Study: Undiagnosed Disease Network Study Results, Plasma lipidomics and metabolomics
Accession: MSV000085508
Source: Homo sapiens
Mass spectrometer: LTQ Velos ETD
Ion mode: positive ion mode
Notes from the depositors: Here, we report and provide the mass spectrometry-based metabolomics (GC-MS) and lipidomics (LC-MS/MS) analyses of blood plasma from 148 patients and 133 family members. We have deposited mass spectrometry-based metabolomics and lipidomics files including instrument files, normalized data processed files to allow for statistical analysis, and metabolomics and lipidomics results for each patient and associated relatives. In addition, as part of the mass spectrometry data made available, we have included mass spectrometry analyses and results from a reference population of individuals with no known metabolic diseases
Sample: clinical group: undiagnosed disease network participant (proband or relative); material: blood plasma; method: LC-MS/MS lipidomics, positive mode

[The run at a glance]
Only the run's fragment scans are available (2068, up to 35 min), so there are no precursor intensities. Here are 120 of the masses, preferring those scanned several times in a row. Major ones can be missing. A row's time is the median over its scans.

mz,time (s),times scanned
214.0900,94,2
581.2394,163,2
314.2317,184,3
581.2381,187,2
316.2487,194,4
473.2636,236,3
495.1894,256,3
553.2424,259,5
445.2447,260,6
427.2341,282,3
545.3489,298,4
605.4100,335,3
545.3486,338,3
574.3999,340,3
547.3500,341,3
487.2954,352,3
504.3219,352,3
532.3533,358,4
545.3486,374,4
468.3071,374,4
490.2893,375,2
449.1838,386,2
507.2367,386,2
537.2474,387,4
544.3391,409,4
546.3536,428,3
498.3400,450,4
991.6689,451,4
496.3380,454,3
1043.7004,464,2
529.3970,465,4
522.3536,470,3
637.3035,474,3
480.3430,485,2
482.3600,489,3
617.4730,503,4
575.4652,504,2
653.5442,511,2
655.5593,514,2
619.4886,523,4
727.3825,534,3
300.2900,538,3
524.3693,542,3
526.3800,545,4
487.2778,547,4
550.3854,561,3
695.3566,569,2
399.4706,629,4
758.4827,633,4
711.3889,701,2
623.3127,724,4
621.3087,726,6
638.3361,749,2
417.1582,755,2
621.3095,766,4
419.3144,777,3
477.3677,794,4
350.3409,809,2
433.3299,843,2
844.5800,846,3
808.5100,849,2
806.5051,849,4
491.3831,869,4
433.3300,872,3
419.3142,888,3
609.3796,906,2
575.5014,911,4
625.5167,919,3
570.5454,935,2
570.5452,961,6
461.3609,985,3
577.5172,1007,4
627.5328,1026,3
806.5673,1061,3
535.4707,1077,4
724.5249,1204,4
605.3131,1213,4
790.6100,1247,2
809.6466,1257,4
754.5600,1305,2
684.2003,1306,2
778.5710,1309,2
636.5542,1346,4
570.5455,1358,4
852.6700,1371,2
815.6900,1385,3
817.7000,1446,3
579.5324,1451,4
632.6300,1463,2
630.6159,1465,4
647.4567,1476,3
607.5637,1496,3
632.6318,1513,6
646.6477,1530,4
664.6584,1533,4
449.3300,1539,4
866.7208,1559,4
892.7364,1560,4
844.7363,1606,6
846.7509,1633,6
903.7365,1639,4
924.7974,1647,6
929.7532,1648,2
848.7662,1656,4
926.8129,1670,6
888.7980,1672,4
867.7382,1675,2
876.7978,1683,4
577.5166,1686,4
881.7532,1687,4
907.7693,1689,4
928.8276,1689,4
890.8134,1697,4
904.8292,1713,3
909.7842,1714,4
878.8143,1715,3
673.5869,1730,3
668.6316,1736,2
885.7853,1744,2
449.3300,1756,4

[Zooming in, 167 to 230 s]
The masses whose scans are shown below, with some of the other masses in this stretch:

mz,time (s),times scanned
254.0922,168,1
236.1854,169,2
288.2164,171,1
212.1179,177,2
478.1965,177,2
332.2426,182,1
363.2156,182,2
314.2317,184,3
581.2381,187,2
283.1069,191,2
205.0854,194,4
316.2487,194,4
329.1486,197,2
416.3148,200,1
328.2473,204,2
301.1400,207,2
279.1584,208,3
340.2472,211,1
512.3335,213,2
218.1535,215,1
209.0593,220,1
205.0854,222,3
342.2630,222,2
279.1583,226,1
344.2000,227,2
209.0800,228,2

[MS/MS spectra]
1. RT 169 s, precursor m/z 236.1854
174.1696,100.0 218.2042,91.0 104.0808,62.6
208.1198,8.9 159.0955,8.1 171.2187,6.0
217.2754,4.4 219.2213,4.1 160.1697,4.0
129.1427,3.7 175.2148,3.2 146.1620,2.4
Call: Composition C11H26NO4+; not identified further. A better scan would help confirm this. Much of the strong signal is not assigned to this ion.

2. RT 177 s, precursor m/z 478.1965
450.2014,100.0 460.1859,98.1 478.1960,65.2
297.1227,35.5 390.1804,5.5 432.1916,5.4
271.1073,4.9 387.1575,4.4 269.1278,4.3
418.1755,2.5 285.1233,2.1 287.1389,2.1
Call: Peaks explained: 460.1859 C26H26N3O5+, 450.2014 C25H28N3O5+. Composition C26H28N3O6+; not identified further. Class: Tetrapyrroles and derivatives.
Possible structures for C26H27N3O6 [M+H]+ (probability): 0.06 C=CC1=C(C)C(=O)N=C1C=c1[nH]c(=Cc2[nH]c(C=O)c(C)c2CCC(=O)O)c(CCC(=O)O)c1C (in silico); 0.06 C=CC1=C(C)C(C=c2[nH]c(=Cc3[nH]c(C=O)c(C)c3CCC(=O)O)c(CCC(=O)O)c2C)=NC1=O (in silico); 0.88 not listed

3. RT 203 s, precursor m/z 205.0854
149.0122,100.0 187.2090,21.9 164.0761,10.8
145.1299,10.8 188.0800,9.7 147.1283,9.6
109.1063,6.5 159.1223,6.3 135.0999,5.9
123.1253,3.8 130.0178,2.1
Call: Ion formula probably C12H13O3+. A better scan would help confirm this. Much of the strong signal is not assigned to this ion.

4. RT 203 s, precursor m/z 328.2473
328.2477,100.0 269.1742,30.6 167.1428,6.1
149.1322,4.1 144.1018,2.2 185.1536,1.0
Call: Fragment formulas: 269.1742 C15H25O4+, 167.1428 C11H19O+, 149.1322 C11H17+. Composition C18H34NO4+; not identified further. Class: Fatty Acyls.

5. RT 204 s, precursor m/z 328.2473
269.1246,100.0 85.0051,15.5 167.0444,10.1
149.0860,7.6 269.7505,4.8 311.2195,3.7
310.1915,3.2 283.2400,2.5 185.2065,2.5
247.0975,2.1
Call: Composition C18H34NO4+; not identified further. A better scan would help confirm this. Much of the strong signal is not assigned to this ion.

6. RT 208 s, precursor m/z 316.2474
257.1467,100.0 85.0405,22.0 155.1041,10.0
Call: Ion formula probably C17H34NO4+. Much of the strong signal is not assigned to this ion.

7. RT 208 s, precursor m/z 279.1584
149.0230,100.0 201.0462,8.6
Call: Likely formula C16H22O4 ([M+H]+, ion C16H23O4+). Class: Benzene and substituted derivatives. A better scan would help confirm this.
Possible structures for C16H22O4 [M+H]+ (probability): 0.27 Diisobutyl phthalate, CC(C)COC(=O)c1ccccc1C(=O)OCC(C)C; 0.08 Dibutyl phthalate, CCCCOC(=O)c1ccccc1C(=O)OCCCC; 0.06 Octyl hydrogen phthalate, CCCCCCCCOC(=O)c1ccccc1C(=O)O; 0.59 not listed

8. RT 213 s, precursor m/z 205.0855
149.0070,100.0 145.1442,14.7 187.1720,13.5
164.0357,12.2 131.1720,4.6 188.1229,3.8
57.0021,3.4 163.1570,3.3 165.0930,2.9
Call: Ion formula probably C12H13O3+. A better scan would help confirm this. Much of the strong signal is not assigned to this ion.

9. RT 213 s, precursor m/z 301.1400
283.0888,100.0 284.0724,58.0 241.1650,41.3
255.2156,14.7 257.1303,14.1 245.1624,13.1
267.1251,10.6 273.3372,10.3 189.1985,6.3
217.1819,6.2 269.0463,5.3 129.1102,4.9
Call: Ion formula probably C16H22NaO4+. A better scan would help confirm this.

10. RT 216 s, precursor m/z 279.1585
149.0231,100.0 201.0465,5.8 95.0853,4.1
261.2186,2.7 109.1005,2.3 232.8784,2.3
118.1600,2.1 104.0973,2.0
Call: [M+H]+ of C16H22O4; a weak lead is Dibutyl phthalate, CCCCOC(=O)c1ccccc1C(=O)OCCCC or something close to it. Class: Benzene and substituted derivatives.

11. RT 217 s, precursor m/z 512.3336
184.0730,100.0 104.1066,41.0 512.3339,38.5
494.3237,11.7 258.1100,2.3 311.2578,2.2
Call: Mass differences fit H2O to 494.3237. Tentatively the lipid LPC 16:0;O (C24H50NO8P, [M+H]+).

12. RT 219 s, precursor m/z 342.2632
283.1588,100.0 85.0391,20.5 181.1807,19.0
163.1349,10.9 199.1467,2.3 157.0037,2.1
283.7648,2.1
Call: Ion formula probably C19H36NO4+. A better scan would help confirm this. Much of the strong signal is not assigned to this ion.

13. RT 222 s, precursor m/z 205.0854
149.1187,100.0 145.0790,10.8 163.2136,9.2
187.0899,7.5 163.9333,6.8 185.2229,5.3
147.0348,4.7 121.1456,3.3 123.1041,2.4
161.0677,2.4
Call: Ion formula probably C12H13O3+. A better scan would help confirm this. Much of the strong signal is not assigned to this ion.

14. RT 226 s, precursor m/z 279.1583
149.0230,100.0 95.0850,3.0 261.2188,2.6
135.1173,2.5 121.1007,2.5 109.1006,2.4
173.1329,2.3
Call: [M+H]+ of C16H22O4; a weak lead is Dibutyl phthalate, CCCCOC(=O)c1ccccc1C(=O)OCCCC or something close to it. Class: Benzene and substituted derivatives.

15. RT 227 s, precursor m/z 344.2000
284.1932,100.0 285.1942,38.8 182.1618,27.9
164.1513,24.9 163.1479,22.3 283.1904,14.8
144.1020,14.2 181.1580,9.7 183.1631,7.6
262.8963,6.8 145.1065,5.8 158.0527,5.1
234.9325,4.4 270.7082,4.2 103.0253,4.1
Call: Fragments with one fitting formula: 163.1479 C12H19+, 144.1020 C7H14NO2+.

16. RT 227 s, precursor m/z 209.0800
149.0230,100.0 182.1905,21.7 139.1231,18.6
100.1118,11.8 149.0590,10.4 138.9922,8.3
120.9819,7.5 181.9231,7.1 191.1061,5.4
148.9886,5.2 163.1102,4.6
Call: Mass differences fit C2H4O2 to 149.0590. Ion formula probably C11H13O4+.

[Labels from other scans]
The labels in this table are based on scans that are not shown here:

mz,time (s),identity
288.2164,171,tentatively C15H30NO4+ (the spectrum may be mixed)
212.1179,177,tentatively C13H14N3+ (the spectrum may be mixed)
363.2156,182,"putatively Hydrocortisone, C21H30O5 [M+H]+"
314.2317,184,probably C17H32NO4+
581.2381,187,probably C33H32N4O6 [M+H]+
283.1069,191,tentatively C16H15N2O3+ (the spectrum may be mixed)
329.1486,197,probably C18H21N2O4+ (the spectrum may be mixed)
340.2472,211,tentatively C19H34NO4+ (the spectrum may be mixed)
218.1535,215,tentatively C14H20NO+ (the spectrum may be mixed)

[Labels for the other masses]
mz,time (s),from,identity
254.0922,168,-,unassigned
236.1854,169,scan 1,probably C11H26NO4+ (the spectrum may be mixed)
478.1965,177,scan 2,C26H28N3O6+
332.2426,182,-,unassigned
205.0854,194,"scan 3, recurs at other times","tentatively C12H13O3+ (the spectrum may be mixed) (perhaps background, or a peak's tail)"
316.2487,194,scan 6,tentatively C17H34NO4+ (the spectrum may be mixed)
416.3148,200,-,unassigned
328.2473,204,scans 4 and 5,C18H34NO4+
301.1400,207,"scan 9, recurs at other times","tentatively C16H22NaO4+ (perhaps background, or a peak's tail)"
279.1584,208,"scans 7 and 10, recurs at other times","tentatively Dibutyl phthalate or an isomer, C16H22O4 [M+H]+, usually a lab contaminant (perhaps background, or a peak's tail)"
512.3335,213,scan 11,"tentatively LPC 16:0;O, C24H50NO8P [M+H]+"
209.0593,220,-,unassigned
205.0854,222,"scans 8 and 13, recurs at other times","tentatively C12H13O3+ (the spectrum may be mixed) (perhaps background, or a peak's tail)"
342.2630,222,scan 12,tentatively C19H36NO4+ (the spectrum may be mixed)
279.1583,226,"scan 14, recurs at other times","tentatively Dibutyl phthalate or an isomer, C16H22O4 [M+H]+, usually a lab contaminant (perhaps background, or a peak's tail)"
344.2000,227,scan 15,unassigned
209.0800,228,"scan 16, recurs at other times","tentatively C11H13O4+ (perhaps background, or a peak's tail)"